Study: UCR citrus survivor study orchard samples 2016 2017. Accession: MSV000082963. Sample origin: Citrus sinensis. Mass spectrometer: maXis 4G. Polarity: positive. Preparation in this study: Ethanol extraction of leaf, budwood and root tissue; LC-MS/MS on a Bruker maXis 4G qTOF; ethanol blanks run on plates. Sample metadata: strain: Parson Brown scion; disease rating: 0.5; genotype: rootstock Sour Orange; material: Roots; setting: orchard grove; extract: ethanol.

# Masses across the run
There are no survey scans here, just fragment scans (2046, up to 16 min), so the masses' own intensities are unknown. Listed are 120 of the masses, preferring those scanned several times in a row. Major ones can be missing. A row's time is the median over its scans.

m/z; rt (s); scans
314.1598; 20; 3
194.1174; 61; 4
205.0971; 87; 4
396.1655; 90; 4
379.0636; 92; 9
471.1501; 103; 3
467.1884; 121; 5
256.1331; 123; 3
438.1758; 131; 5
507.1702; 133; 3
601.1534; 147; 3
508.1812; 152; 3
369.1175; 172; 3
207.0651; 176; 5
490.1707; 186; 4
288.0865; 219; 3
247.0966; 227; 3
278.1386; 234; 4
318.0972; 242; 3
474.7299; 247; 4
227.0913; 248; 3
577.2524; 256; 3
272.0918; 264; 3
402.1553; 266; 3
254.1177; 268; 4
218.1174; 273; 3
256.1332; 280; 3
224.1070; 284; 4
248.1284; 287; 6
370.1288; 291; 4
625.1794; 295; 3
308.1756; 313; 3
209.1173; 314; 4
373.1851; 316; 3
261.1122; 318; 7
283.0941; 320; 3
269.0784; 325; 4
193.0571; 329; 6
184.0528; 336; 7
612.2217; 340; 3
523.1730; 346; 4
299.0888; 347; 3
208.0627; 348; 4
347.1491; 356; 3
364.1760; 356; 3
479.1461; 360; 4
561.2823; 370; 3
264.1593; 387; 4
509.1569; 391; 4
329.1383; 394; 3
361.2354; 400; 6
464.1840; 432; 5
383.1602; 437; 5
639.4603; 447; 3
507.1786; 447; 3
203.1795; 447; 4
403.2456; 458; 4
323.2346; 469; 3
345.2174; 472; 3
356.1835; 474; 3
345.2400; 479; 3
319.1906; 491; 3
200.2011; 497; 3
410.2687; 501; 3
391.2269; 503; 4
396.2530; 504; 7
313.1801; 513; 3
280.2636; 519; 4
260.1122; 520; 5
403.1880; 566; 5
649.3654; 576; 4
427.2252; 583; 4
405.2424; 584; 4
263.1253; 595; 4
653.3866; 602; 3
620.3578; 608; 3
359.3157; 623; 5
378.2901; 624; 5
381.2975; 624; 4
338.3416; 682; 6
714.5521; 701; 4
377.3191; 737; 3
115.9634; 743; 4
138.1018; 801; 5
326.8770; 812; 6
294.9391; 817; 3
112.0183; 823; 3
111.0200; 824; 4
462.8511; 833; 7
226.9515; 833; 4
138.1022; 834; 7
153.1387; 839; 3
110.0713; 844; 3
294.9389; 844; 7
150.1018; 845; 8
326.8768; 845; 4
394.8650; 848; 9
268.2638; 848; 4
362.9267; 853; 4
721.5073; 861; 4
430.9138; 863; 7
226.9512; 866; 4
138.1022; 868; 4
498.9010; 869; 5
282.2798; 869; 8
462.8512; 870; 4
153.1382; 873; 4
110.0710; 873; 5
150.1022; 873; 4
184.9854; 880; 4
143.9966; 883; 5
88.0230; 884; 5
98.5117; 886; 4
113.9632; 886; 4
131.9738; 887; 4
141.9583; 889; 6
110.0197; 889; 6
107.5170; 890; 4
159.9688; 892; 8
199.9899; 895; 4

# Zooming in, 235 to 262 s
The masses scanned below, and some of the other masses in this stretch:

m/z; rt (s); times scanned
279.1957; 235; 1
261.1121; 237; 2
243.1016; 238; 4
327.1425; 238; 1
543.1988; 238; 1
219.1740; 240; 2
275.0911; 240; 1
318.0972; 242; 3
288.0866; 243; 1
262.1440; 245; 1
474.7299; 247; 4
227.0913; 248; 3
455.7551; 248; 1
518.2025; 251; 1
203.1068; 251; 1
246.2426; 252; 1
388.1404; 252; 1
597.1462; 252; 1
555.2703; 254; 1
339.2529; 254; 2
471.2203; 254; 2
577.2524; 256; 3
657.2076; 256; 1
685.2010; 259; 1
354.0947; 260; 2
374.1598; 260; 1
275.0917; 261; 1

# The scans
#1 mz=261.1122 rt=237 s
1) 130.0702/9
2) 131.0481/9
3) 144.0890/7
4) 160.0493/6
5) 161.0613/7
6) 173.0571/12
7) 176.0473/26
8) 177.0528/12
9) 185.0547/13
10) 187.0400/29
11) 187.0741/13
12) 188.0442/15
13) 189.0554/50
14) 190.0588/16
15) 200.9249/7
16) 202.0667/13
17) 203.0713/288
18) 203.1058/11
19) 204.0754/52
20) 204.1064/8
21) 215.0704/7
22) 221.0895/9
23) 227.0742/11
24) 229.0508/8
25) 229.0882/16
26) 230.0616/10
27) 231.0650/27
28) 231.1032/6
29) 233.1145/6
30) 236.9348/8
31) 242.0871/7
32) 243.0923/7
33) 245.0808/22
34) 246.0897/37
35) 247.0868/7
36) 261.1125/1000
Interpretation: C15H17O4+; most likely C15H16O4 as [M+H]+. No structure assigned. Estimated probability 0.96.
Peak formulas, by exact mass:
187.0400 C11H7O3+
187.0741 C12H11O2+
189.0554 C11H9O3+
203.0713 C12H11O3+
231.0650 C13H11O4+
245.0808 C14H13O4+
261.1125 precursor
Chance of each structure for C15H16O4 [M+H]+:
22% Suberenol, COc1cc2oc(=O)ccc2cc1C=CC(C)(C)O
78% other

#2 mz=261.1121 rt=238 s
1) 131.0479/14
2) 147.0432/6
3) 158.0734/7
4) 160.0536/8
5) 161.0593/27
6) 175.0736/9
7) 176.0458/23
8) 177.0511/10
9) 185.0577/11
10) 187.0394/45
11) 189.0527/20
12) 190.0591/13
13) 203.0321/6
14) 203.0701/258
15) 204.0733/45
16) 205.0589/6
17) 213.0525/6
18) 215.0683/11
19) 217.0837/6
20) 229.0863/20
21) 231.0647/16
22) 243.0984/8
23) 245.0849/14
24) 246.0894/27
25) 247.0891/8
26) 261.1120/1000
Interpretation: Composition C15H17O4+; not identified further. Estimated probability 1.00.
Peak formulas, by exact mass:
131.0479 C9H7O+
161.0593 C10H9O2+
187.0394 C11H7O3+
189.0527 C11H9O3+
203.0701 C12H11O3+
215.0683 C13H11O3+
229.0863 C14H13O3+
231.0647 C13H11O4+
261.1120 precursor

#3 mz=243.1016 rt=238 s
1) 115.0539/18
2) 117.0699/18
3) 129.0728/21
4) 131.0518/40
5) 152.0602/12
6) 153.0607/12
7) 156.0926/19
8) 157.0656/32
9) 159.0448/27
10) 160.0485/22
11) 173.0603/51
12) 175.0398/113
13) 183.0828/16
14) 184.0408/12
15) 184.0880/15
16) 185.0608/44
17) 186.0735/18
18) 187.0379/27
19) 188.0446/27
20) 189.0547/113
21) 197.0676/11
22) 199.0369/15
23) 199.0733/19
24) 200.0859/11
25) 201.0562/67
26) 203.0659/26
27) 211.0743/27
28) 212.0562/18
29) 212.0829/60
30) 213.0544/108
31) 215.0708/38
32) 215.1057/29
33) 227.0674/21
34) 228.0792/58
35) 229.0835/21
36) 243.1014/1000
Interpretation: Composition C15H15O3+; not identified further. Estimated probability 1.00. Class: Coumarins and derivatives.
Peak formulas, by exact mass:
115.0539 C9H7+
117.0699 C9H9+
157.0656 C11H9O+
159.0448 C10H7O2+
173.0603 C11H9O2+
175.0398 C10H7O3+
185.0608 C12H9O2+
187.0379 C11H7O3+
189.0547 C11H9O3+
199.0369 C12H7O3+
199.0733 C13H11O2+
211.0743 C14H11O2+
213.0544 C13H9O3+
215.0708 C13H11O3+
215.1057 C14H15O2+
243.1014 precursor

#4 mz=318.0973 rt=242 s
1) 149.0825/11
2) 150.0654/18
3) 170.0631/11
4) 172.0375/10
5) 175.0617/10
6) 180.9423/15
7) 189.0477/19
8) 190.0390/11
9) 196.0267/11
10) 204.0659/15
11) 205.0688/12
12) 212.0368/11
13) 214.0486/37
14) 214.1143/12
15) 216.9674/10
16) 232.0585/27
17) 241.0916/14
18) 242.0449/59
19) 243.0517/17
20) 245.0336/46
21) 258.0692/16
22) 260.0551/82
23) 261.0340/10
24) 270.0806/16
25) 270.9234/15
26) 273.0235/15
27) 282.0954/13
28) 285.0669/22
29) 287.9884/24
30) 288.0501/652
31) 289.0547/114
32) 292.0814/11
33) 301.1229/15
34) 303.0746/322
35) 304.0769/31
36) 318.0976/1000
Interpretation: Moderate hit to buxifoliadine-H, COc1c(O)ccc2c(=O)c3c(O)cc(O)c(OC)c3n(C)c12; C16H15NO6 as [M+H]+. The formula is firmer than the structure.
Peak formulas, by exact mass:
204.0659 C11H10NO3+
214.0486 C12H8NO3+
232.0585 C12H10NO4+
242.0449 C13H8NO4+
260.0551 C13H10NO5+
288.0501 C14H10NO6+
318.0976 precursor

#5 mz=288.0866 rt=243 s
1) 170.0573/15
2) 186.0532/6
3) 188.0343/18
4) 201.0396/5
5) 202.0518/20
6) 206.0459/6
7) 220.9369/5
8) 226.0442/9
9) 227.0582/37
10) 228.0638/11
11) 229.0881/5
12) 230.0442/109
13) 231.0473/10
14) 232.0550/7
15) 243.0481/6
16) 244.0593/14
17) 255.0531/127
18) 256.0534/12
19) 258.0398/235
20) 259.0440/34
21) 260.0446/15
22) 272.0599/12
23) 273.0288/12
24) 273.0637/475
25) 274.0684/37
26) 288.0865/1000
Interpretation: C15H14NO5+; most likely C15H13NO5 as [M+H]+. No structure assigned. Estimated probability 1.00. Class: Quinolines and derivatives.
Peak formulas, by exact mass:
230.0442 C12H8NO4+
258.0398 C13H8NO5+
288.0865 precursor
Chance of each structure for C15H13NO5 [M+H]+:
24% Citrusinine II, COc1c(O)cc(O)c2c(=O)c3cccc(O)c3n(C)c12
5% COc1c(O)cc(OC)c2c(=O)c3cccc(O)c3[nH]c12 (in silico)
71% other

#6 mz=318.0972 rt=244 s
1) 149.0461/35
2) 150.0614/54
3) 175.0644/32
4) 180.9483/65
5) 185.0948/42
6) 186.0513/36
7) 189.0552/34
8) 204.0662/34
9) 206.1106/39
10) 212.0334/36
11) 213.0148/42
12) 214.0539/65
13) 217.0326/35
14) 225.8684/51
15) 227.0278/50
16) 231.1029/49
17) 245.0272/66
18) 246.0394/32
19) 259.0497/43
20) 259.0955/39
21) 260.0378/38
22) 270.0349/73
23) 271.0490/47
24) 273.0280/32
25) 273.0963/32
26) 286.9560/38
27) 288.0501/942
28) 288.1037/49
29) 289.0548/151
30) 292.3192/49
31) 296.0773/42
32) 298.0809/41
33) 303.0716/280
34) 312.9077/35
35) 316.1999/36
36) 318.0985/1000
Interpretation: C16H16NO6+; most likely C16H15NO6 as [M+H]+. No structure assigned. Estimated probability 0.91. Class: Quinolines and derivatives.
Peak formulas, by exact mass:
185.0948 C13H13O+
231.1029 C14H15O3+
259.0955 C15H15O4+
288.0501 C14H10NO6+
318.0985 precursor
Chance of each structure for C16H15NO6 [M+H]+:
15% buxifoliadine-H, COc1c(O)ccc2c(=O)c3c(O)cc(O)c(OC)c3n(C)c12
3% COc1ccc2c(=O)c3c(O)cc(OC)c(O)c3n(C)c2c1O
82% other

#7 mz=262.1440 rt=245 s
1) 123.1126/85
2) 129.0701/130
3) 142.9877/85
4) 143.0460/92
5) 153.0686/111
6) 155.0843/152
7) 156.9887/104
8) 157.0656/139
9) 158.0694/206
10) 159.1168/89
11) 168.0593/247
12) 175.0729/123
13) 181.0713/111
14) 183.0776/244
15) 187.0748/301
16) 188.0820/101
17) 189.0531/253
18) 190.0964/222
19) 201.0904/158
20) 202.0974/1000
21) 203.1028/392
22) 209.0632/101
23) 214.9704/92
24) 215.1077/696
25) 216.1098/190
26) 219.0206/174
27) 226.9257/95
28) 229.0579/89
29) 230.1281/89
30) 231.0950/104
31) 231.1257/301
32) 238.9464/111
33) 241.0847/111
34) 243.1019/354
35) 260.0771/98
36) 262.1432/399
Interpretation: Tentative composition C15H20NO3+. Estimated probability 0.84.
Peak formulas, by exact mass:
129.0701 C10H9+
153.0686 C12H9+
155.0843 C12H11+
157.0656 C11H9O+
159.1168 C12H15+
187.0748 C12H11O2+
189.0531 C11H9O3+
201.0904 C13H13O2+
215.1077 C14H15O2+
262.1432 precursor

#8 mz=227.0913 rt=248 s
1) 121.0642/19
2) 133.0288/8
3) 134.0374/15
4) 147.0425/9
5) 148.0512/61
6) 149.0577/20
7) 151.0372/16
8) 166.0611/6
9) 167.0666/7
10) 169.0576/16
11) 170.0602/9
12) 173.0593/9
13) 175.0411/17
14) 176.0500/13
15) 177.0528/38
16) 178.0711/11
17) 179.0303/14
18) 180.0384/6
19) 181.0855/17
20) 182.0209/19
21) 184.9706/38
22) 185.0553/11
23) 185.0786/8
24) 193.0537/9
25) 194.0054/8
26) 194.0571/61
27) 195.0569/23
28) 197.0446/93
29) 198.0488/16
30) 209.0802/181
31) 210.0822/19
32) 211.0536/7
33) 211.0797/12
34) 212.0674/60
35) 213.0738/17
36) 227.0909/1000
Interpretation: C11H15O5+; most likely C11H14O5 as [M+H]+. No structure assigned. Estimated probability 0.97. Class: Organooxygen compounds.
Peak formulas, by exact mass:
121.0642 C8H9O+
133.0288 C8H5O2+
147.0425 C9H7O2+
173.0593 C11H9O2+
177.0528 C10H9O3+
181.0855 C10H13O3+
197.0446 C9H9O5+
209.0802 C11H13O4+
213.0738 C10H13O5+
227.0909 precursor

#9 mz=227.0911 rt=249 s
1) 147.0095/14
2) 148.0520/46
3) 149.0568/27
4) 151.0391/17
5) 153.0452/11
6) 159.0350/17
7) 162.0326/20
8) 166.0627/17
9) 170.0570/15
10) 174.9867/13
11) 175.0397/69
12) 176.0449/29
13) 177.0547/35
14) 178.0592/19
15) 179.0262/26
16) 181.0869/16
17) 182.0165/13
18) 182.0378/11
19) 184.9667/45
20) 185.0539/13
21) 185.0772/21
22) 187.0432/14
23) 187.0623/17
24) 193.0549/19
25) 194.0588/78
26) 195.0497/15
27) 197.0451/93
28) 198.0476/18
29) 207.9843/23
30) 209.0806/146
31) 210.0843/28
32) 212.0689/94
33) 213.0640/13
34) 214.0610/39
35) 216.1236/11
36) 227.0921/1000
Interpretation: C11H15O5+; most likely C11H14O5 as [M+H]+. No structure assigned. Estimated probability 0.95. Class: Organooxygen compounds.
Peak formulas, by exact mass:
151.0391 C8H7O3+
175.0397 C10H7O3+
177.0547 C10H9O3+
181.0869 C10H13O3+
197.0451 C9H9O5+
209.0806 C11H13O4+
227.0921 precursor

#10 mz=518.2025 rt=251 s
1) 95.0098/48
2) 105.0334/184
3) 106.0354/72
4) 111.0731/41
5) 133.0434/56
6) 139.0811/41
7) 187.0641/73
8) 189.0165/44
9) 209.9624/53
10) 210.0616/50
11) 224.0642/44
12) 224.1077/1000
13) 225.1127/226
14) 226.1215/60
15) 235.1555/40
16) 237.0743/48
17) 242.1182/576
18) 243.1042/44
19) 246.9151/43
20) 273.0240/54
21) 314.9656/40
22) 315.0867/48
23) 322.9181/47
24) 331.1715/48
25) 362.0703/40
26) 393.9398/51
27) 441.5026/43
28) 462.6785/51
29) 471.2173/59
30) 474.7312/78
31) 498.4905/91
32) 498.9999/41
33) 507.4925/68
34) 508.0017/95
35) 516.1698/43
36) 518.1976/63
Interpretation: Formula candidates: C26H32NO10+, score 0.47.

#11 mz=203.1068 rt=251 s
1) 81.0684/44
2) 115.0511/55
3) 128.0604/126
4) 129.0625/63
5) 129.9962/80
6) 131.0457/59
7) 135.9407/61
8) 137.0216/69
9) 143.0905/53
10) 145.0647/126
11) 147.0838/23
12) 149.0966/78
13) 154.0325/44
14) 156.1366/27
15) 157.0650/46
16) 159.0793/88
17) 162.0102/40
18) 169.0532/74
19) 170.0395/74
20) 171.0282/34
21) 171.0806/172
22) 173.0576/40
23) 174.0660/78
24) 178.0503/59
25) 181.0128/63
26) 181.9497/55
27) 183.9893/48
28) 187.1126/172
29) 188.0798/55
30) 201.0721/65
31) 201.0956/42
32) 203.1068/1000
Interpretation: Tentative composition C13H15O2+.

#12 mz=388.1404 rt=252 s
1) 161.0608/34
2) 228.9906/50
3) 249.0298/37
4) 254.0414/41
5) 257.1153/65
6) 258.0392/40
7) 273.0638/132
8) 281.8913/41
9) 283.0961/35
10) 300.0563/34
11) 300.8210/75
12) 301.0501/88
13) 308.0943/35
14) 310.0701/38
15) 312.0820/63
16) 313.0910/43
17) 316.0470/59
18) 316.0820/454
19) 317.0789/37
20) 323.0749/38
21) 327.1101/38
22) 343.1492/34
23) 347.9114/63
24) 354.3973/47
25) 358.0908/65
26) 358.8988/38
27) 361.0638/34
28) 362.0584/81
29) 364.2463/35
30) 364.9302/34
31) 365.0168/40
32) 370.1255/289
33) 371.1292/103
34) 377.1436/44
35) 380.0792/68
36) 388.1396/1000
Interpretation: Formula candidates: C20H22NO7+, score 0.39.

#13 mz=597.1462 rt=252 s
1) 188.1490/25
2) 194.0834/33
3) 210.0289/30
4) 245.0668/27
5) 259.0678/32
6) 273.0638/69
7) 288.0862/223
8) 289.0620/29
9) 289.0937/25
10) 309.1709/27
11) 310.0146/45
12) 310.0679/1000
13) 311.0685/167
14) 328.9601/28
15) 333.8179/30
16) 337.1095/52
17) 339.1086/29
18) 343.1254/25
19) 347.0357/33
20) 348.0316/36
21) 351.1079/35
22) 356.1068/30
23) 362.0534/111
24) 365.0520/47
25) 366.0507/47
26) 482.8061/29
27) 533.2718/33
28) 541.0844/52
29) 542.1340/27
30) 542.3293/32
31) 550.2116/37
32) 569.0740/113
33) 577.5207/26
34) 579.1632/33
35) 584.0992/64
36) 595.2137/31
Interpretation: Composition C30H26N2NaO10+; not identified further. Estimated probability 0.96.
Peak formulas, by exact mass:
541.0844 C26H18N2NaO10+

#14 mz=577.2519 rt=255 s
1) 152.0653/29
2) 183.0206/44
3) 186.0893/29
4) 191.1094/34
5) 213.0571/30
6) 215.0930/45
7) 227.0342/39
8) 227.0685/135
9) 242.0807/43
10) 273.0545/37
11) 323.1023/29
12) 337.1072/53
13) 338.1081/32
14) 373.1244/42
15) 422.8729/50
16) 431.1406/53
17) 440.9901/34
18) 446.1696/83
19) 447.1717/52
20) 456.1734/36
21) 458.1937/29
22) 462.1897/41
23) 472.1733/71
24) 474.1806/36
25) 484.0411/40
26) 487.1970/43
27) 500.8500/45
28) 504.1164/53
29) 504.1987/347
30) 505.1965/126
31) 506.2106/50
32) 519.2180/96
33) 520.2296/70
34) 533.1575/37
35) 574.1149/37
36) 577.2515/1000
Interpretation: Ion C33H35F2N2O5+; neutral C33H34F2N2O5, RDBE 17; structure open.
Peak formulas, by exact mass:
227.0685 C14H11O3+
337.1072 C20H17O5+
446.1696 C31H22F2N+
472.1733 C29H24F2NO3+
487.1970 C33H25F2N2+
504.1987 C30H28F2NO4+
505.1965 C29H27F2N2O4+
520.2296 C31H32F2NO4+
577.2515 precursor

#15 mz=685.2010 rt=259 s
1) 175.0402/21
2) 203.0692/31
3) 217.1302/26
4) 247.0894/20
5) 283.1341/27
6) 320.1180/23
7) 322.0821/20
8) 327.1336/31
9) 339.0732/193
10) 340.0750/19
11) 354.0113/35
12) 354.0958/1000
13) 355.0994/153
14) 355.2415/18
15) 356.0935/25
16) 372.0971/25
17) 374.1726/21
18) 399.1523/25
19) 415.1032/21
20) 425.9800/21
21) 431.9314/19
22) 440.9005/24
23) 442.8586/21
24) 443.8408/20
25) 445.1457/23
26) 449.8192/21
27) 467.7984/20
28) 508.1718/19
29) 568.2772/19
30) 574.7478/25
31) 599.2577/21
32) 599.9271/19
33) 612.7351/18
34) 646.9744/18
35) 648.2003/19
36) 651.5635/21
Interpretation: C34H34N2NaO12+; most likely C17H17NO6 as [2M+Na]+. No structure assigned. Another ion of the same compound would help confirm this. Estimated probability 0.76.

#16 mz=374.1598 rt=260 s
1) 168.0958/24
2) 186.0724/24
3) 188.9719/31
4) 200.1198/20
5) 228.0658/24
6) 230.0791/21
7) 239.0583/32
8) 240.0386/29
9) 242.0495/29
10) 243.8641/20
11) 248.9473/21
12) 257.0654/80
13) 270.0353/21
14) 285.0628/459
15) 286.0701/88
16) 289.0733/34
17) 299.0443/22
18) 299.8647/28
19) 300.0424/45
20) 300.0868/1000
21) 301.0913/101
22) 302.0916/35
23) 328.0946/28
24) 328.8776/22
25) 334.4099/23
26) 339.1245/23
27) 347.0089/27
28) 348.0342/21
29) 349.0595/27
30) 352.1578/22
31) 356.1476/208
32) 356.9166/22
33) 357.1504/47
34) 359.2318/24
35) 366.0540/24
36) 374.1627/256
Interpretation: C20H24NO6+; most likely C20H23NO6 as [M+H]+. No structure assigned. Estimated probability 0.96. Class: Quinolines and derivatives.
Peak formulas, by exact mass:
286.0701 C15H12NO5+
300.0868 C16H14NO5+
356.1476 C20H22NO5+
374.1627 precursor

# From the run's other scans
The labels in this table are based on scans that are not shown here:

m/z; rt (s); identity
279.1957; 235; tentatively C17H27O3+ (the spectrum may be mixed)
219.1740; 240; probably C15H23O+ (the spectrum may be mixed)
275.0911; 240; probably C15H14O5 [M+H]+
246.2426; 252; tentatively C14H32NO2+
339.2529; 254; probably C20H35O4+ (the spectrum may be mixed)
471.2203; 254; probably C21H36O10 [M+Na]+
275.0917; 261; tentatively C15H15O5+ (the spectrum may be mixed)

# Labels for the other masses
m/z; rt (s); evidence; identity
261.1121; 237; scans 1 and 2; probably C15H16O4 [M+H]+
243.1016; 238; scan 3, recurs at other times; C15H15O3+ (perhaps background, or a peak's tail)
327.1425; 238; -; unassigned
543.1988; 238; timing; probably [2M+Na]+ of the molecule that gives 261.1121 (C15H16O4)
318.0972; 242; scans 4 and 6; tentatively buxifoliadine-H or an isomer, C16H15NO6 [M+H]+
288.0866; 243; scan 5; probably C15H13NO5 [M+H]+
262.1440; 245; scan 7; tentatively C15H20NO3+
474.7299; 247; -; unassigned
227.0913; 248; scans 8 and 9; probably C11H14O5 [M+H]+
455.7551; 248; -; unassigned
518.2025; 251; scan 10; unassigned
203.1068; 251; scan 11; tentatively C13H15O2+
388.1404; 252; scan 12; unassigned
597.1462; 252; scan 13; C30H26N2NaO10+
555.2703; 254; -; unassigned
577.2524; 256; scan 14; C33H35F2N2O5+
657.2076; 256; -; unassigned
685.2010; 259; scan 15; probably C17H17NO6 [2M+Na]+
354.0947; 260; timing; probably [M+Na]+ of the molecule that gives 685.2010 (C17H17NO6)
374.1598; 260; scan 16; probably C20H23NO6 [M+H]+

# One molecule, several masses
- At 237 s, 2 masses probably come from one molecule, C15H16O4: 261.1121 [M+H]+ and 543.1988 [2M+Na]+.
- At 259 s, 2 masses probably come from one molecule, C17H17NO6: 685.2010 [2M+Na]+ and 354.0947 [M+Na]+.